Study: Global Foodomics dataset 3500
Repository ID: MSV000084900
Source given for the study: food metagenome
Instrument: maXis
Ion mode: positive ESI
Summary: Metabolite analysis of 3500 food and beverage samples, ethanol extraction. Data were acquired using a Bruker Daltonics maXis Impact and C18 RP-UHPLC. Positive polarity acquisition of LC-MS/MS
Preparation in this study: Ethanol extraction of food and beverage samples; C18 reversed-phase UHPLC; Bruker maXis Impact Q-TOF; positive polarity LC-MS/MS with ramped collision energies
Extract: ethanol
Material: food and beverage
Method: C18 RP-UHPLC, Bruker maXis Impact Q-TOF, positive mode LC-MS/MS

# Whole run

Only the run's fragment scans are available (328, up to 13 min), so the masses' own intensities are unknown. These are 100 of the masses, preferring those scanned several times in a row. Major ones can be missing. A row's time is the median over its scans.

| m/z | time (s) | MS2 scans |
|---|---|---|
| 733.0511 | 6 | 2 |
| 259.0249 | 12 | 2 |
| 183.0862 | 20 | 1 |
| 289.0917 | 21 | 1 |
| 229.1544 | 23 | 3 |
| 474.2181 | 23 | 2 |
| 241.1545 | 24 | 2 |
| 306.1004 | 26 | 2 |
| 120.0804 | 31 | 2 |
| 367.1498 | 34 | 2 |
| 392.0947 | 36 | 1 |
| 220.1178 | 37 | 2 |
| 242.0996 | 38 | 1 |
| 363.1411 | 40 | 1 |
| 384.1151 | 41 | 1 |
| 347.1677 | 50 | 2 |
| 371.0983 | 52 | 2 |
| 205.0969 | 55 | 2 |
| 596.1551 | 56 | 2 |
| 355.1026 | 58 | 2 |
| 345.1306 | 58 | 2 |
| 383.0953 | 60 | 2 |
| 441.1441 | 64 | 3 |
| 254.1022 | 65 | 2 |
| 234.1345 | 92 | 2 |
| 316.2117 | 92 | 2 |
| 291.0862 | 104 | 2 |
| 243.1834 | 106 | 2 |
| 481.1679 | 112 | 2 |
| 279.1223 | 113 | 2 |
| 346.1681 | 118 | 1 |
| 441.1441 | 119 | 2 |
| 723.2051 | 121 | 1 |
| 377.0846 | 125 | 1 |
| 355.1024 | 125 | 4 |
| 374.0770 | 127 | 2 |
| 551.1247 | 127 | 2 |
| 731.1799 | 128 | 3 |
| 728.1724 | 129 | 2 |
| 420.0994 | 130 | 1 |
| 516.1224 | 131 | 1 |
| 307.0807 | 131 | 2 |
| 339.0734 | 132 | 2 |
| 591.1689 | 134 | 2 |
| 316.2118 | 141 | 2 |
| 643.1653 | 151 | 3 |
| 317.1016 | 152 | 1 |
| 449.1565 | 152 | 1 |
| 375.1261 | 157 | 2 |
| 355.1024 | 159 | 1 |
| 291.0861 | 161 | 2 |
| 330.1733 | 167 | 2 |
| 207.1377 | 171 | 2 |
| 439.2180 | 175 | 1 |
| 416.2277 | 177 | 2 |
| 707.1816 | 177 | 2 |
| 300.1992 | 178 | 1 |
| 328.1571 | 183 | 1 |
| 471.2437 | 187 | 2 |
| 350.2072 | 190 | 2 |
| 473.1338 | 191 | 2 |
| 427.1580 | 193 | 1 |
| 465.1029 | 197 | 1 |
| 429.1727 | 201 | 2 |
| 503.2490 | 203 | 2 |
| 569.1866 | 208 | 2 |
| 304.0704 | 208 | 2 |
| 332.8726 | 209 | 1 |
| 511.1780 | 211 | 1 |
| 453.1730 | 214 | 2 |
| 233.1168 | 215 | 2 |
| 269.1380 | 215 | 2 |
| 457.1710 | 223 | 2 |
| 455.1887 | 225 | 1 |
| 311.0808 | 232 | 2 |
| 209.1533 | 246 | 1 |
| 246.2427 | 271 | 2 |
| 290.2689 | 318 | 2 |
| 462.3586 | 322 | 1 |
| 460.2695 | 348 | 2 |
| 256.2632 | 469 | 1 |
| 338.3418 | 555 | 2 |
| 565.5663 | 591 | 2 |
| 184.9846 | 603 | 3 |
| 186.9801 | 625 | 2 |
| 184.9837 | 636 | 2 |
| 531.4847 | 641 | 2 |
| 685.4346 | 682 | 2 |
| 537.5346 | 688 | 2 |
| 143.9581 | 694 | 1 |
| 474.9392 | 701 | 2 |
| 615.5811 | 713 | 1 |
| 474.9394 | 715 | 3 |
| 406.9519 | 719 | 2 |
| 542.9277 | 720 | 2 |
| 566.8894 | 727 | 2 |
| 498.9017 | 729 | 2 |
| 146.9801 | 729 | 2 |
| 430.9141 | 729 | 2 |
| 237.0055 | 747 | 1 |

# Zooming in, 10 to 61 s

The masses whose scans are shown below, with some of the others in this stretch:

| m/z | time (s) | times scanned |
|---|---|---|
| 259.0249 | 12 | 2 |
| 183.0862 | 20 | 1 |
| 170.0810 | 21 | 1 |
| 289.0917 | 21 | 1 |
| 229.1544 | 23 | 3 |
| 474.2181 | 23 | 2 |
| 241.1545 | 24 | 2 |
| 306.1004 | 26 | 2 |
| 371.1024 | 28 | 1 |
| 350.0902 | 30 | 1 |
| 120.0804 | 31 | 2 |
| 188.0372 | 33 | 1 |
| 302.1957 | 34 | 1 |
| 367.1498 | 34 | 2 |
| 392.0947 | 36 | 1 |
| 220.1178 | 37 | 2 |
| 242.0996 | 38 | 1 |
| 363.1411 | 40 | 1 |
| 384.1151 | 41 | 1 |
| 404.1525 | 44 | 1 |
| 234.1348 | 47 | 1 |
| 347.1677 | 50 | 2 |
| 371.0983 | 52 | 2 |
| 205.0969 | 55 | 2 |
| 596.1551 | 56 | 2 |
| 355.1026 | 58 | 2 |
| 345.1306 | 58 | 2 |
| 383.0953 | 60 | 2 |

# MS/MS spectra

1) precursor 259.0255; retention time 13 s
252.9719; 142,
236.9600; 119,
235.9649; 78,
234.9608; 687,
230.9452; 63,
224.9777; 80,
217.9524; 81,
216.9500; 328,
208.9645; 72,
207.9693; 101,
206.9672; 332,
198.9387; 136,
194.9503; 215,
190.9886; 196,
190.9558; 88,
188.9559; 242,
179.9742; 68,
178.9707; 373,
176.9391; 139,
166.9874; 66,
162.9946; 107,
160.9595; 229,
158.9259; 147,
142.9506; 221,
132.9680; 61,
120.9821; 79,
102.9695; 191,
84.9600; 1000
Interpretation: Reads as inorganic or metal-containing ion.

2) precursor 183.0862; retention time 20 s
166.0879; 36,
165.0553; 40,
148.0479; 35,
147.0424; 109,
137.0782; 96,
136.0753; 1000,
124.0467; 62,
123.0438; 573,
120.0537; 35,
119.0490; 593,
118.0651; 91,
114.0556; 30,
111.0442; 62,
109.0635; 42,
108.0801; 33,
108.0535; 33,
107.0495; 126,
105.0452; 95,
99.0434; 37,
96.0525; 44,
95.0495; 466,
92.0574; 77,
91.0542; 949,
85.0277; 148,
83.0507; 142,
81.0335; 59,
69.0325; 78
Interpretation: Composition C6H15O6+; not identified further. Some main peaks are unassigned, so the spectrum may be mixed.

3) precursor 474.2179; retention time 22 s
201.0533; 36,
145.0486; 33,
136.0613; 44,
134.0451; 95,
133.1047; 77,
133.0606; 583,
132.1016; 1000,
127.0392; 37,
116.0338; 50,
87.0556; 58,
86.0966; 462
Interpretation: Fragments with one fitting formula: 132.1016 C6H14NO2+, 87.0556 C3H7N2O+, 86.0966 C5H12N+. Possible markers: 86.0966 (leucine or isoleucine immonium).

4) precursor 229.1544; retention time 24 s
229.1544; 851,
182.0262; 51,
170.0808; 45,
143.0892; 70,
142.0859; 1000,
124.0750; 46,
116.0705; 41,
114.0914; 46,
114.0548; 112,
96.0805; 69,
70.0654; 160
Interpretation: [M]+ of C11H21N2O3; best candidate, uncertain: Tmap, CC(C(=O)N1CCCC1C(=O)[O-])[N+](C)(C)C.
Possible structures (probability):
  Tmap, CC(C(=O)N1CCCC1C(=O)[O-])[N+](C)(C)C as [M]+ 0.68
  C[N+](C)(C)CCC(=O)N1CCCC1C(=O)O as [M]+ (in silico) 0.03
  none of these 0.29
Peak formulas, by exact mass:
  229.1544 C11H21N2O3+ (precursor)
  170.0808 C8H12NO3+ (C3H9N lost)
  142.0859 C7H12NO2+ (C4H9NO lost)
  124.0750 C7H10NO+
  116.0705 C5H10NO2+
  114.0914 C6H12NO+
  114.0548 C5H8NO2+
  96.0805 C6H10N+
  70.0654 C4H8N+

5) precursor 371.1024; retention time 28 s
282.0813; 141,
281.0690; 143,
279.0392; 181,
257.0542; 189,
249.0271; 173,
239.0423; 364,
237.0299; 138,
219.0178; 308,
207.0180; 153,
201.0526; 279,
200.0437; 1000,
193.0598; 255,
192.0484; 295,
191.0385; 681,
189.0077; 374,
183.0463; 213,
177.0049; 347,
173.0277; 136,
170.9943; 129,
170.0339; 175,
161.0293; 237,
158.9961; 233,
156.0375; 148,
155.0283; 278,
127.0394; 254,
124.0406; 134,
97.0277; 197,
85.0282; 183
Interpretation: Precursor loses C6H12O6 to 191.0385. Fragments with one fitting formula: 85.0282 C4H5O2+.

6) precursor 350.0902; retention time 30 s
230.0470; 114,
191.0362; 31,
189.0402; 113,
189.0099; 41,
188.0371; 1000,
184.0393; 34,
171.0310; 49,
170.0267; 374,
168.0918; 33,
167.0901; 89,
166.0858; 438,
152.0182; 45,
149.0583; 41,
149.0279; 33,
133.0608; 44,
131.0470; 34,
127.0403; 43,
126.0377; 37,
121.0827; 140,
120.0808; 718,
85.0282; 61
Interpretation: C13H20NO8S+; most likely C13H19NO8S as [M+H]+. No structure assigned. A better scan would help confirm this.
Peak formulas, by exact mass:
  230.0470 C9H12NO4S+
  188.0371 C7H10NO3S+
  170.0267 C7H8NO2S+
  166.0858 C9H12NO2+
  152.0182 C3H6NO6+
  120.0808 C8H10N+
  85.0282 C4H5O2+

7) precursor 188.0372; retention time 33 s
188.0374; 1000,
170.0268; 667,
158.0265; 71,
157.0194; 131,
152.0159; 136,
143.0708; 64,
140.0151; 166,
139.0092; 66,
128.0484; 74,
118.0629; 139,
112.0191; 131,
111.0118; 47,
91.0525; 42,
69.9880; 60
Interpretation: Best ion formula, uncertain: C7H10NO3S+. This spectrum alone may not be enough to confirm it.
Possible structures for C7H9NO3S [M+H]+ (probability):
  5-(2-hydroxyethyl)-4-methyl-1,3-thiazole-2-carboxylic acid, Cc1nc(C(=O)O)sc1CCO 0.13
  none of these 0.87
Peak formulas, by exact mass:
  188.0374 C7H10NO3S+ (precursor)
  170.0268 C7H8NO2S+ (H2O lost)
  158.0265 C6H8NO2S+ (CH2O lost)
  157.0194 C6H7NO2S+•
  152.0159 C7H6NOS+ (2 H2O lost)
  111.0118 C2H7O3S+ (C5H3N lost)

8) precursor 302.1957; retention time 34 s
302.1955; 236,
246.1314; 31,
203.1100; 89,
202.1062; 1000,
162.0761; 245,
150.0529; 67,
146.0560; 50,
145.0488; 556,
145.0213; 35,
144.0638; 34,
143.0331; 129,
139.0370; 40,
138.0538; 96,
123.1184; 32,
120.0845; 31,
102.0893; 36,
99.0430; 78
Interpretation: Best ion formula, uncertain: C15H28NO5+. This spectrum alone may not be enough to confirm it.
Peak formulas, by exact mass:
  302.1955 C15H28NO5+ (precursor)
  202.1062 C9H16NO4+
  162.0761 C6H12NO4+
  145.0488 C6H9O4+
  143.0331 C6H7O4+
  138.0538 C7H8NO2+
  99.0430 C5H7O2+

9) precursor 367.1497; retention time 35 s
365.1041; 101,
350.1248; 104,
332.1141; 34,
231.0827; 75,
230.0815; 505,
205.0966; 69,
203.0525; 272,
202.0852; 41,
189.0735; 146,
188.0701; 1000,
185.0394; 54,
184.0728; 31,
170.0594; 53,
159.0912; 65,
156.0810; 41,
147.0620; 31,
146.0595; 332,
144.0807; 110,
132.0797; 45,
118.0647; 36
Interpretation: C17H23N2O7+; most likely C17H22N2O7 as [M+H]+. No structure assigned.
Possible structures for C17H22N2O7 [M+H]+ (probability):
  Tryptophan 2-C-mannoside, NC(Cc1c(C2OC(CO)C(O)C(O)C2O)[nH]c2ccccc12)C(=O)O 0.29
  1-beta-D-Glucopyranosyl-L-tryptophan, NC(Cc1cn(C2OC(CO)C(O)C(O)C2O)c2ccccc12)C(=O)O 0.09
  NC(Cc1c[nH]c2ccccc12)C(=O)OC1C(O)OC(CO)C(O)C1O 0.04
  none of these 0.58
Peak formulas, by exact mass:
  230.0815 C13H12NO3+
  205.0966 C11H13N2O2+
  202.0852 C12H12NO2+
  188.0701 C11H10NO2+
  185.0394 C3H9N2O7+
  170.0594 C11H8NO+
  159.0912 C10H11N2+
  156.0810 C11H10N+
  146.0595 C9H8NO+
  144.0807 C10H10N+
  132.0797 C9H10N+

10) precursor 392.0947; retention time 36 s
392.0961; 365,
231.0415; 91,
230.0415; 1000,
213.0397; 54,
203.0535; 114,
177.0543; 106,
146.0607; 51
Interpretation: C16H19NNaO9+; most likely C16H19NO9 as [M+Na]+. No structure assigned.
Possible structures for C16H19NO9 [M+Na]+ (probability):
  O=C(O)CC1(OC2OC(CO)C(O)C(O)C2O)C(=O)Nc2ccccc21 0.16
  none of these 0.84
Peak formulas, by exact mass:
  392.0961 C16H19NNaO9+ (precursor)
  230.0415 C10H9NNaO4+
  213.0397 C9H9O6+
  177.0543 C10H9O3+

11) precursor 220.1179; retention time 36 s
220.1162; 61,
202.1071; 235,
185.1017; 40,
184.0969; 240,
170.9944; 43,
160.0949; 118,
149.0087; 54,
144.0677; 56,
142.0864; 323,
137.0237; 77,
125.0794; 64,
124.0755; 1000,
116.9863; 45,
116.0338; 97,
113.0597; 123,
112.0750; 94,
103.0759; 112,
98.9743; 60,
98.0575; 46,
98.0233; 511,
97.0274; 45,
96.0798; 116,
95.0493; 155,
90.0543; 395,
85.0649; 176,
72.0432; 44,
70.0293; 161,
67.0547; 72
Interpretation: Formula C9H17NO5, ion [M+H]+. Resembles pantothenic acid (CC(C)(CO)C(O)C(=O)NCCC(=O)O) but not peak for peak; possibly an isomer.
Peak formulas, by exact mass:
  220.1162 C9H18NO5+ (precursor)
  202.1071 C9H16NO4+ (H2O lost)
  184.0969 C9H14NO3+ (2 H2O lost)
  142.0864 C7H12NO2+ (C2H6O3 lost)
  124.0755 C7H10NO+
  116.0338 C4H6NO3+
  113.0597 C6H9O2+
  112.0750 C6H10NO+
  103.0759 C5H11O2+
  98.0233 C4H4NO2+
  96.0798 C6H10N+
  95.0493 C6H7O+
  90.0543 C3H8NO2+
  85.0649 C5H9O+
  70.0293 C3H4NO+
  67.0547 C5H7+

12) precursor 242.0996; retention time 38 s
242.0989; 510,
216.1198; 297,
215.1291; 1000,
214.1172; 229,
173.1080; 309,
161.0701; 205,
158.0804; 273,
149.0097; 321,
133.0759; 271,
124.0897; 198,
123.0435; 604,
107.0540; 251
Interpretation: Comes out with scan 11, and together they fit one molecule, C9H17NO5, as [M+H]+ there and [M+Na]+ here. The ion is then C9H17NNaO5+.

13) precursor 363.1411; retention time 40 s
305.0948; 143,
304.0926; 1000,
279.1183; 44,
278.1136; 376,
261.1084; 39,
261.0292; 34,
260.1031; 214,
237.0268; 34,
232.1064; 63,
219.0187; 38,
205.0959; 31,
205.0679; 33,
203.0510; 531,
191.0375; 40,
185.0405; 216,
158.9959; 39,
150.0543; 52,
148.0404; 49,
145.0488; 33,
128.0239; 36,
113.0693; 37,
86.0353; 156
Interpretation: No confident match or formula.

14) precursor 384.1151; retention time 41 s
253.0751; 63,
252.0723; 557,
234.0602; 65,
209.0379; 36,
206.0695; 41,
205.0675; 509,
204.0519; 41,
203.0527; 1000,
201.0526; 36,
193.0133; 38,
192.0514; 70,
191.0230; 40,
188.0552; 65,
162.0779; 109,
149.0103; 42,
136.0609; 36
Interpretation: Likely S-N6-succinyladenosine, O=C(O)CC(Nc1ncnc2c1ncn2C1OC(CO)C(O)C1O)C(=O)O (C14H17N5O8, [M+H]+).
Possible structures for C14H17N5O8 [M+H]+ (probability):
  S-N6-succinyladenosine, O=C(O)CC(Nc1ncnc2c1ncn2C1OC(CO)C(O)C1O)C(=O)O 0.72
  none of these 0.28
Peak formulas, by exact mass:
  252.0723 C9H10N5O4+ (piece *n1cnc2c(NC(CC(=O)O)C(=O)O)ncnc21)
  234.0602 C8H12NO7+
  204.0519 C8H6N5O2+
  203.0527 C6H9N3O5+•
  192.0514 C7H6N5O2+
  188.0552 C7H10NO5+
  162.0779 C7H8N5+

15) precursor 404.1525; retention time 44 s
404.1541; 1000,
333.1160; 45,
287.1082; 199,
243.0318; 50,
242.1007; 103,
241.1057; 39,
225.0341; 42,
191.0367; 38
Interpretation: C15H27NNaO10+; most likely C15H27NO10 as [M+Na]+. No structure assigned.
Possible structures for C15H27NO10 [M+Na]+ (probability):
  CC(C)(COC1OC(CO)C(O)C(O)C1O)C(O)C(=O)NCCC(=O)O 0.18
  none of these 0.82
Peak formulas, by exact mass:
  404.1541 C15H27NNaO10+ (precursor)
  287.1082 C11H20NaO7+
  242.1007 C11H16NO5+
  241.1057 C12H17O5+

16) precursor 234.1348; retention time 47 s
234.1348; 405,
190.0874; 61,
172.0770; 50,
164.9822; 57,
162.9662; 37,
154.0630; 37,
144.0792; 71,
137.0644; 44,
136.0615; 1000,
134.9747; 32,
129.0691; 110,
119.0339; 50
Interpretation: Fragments with one fitting formula: 136.0615 C5H6N5+. Possible markers: 136.0615 (protonated adenine). Formula candidates: C11H16N5O+ 0.18.

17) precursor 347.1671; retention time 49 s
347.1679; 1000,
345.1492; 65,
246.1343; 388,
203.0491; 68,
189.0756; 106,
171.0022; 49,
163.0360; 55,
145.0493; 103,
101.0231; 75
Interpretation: Composition C14H28NaO8+; not identified further. A better scan would help confirm this.

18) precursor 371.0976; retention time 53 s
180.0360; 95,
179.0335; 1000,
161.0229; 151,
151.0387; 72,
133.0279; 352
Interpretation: C16H19O10+; most likely C16H18O10 as [M+H]+. No structure assigned.
Peak formulas, by exact mass:
  179.0335 C9H7O4+
  161.0229 C9H5O3+
  151.0387 C8H7O3+
  133.0279 C8H5O2+

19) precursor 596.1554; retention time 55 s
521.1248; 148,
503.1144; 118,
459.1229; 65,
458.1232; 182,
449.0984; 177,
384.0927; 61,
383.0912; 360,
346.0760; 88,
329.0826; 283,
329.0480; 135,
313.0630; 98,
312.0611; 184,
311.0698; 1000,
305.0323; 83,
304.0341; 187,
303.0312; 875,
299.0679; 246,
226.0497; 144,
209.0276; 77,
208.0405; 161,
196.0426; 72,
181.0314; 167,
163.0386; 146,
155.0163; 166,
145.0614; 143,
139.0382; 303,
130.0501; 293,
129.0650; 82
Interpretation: C25H30N3O12S+; most likely C25H29N3O12S as [M+H]+. No structure assigned.
Possible structures for C25H29N3O12S [M+H]+ (probability):
  NC(CCC(=O)NC(CSc1c(C2Oc3cc(O)cc(O)c3CC2O)ccc(O)c1O)C(=O)NCC(=O)O)C(=O)O (in silico) 0.09
  NC(CCC(=O)NC(CSc1cc(C2Oc3cc(O)cc(O)c3CC2O)cc(O)c1O)C(=O)NCC(=O)O)C(=O)O (in silico) 0.06
  none of these 0.85
Peak formulas, by exact mass:
  521.1248 C22H23N3O12+•
  503.1144 C22H21N3O11+•
  346.0760 C13H16NO10+
  312.0611 C15H10N3O5+
  305.0323 C11H13O8S+
  196.0426 C9H10NO2S+
  181.0314 C9H9O2S+
  163.0386 C9H7O3+
  155.0163 C7H7O2S+
  145.0614 C5H9N2O3+
  139.0382 C7H7O3+
  130.0501 C5H8NO3+
  129.0650 C5H9N2O2+

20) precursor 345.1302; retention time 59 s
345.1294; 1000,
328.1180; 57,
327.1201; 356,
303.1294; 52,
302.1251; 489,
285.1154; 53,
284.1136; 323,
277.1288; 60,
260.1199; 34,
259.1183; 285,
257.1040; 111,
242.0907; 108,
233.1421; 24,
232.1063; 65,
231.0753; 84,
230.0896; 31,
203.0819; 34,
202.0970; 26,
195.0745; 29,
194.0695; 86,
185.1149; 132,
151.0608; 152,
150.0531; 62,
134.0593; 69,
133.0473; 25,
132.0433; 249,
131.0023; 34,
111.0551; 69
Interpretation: Precursor loses H2O to 327.1201. Formula candidates: C15H17N6O4+ 0.56. Top candidate: [M+H]+ of C15H16N6O4. Assuming C15H17N6O4+: fragment formulas: 327.1201 C15H15N6O3+, 302.1251 C14H16N5O3+, 284.1136 C14H14N5O2+, 277.1288 C13H17N4O3+, 259.1183 C13H15N4O2+, 231.0753 C12H11N2O3+, 203.0819 C11H11N2O2+, 202.0970 C11H12N3O+, 151.0608 C6H7N4O+, 134.0593 C8H8NO+, 132.0433 C8H6NO+, 111.0551 C5H7N2O+.

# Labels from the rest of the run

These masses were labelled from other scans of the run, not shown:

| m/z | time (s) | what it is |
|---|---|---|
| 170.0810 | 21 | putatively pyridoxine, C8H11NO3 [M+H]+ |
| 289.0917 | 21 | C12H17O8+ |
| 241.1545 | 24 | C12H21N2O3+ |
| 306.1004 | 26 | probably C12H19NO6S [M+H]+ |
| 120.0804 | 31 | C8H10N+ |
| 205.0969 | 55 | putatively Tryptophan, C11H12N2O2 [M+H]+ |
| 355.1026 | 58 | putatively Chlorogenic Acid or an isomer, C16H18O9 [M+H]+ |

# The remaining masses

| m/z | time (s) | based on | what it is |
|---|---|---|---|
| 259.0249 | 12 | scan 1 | probably an inorganic or metal-containing ion |
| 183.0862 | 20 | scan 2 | probably C6H15O6+ (the spectrum may be mixed) |
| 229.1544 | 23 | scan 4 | tentatively Tmap, C11H21N2O3 [M]+ |
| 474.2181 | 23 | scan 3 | unknown |
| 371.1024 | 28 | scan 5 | unknown |
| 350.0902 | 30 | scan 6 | probably C13H19NO8S [M+H]+ |
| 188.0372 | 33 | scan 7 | tentatively C7H10NO3S+ |
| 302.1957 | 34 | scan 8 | tentatively C15H28NO5+ |
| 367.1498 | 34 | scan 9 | probably C17H22N2O7 [M+H]+ |
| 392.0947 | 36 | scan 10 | probably C16H19NO9 [M+Na]+ |
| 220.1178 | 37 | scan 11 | tentatively pantothenic acid or an isomer, C9H17NO5 [M+H]+ |
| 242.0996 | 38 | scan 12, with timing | probably [M+Na]+ of the molecule that gives 220.1178 (tentatively pantothenic acid or an isomer) |
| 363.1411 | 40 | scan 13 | unknown |
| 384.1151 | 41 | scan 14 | likely S-N6-succinyladenosine, C14H17N5O8 [M+H]+ |
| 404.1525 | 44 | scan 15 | probably C15H27NO10 [M+Na]+ |
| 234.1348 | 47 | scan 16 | unknown |
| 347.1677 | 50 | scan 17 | probably C14H28NaO8+ |
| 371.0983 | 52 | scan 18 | probably C16H18O10 [M+H]+ |
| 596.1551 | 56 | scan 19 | probably C25H29N3O12S [M+H]+ |
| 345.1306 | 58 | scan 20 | unknown |
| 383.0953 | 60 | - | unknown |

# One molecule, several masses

- At 37 s, 2 masses probably come from one molecule, tentatively pantothenic acid or an isomer (C9H17NO5): 220.1178 [M+H]+ and 242.0996 [M+Na]+.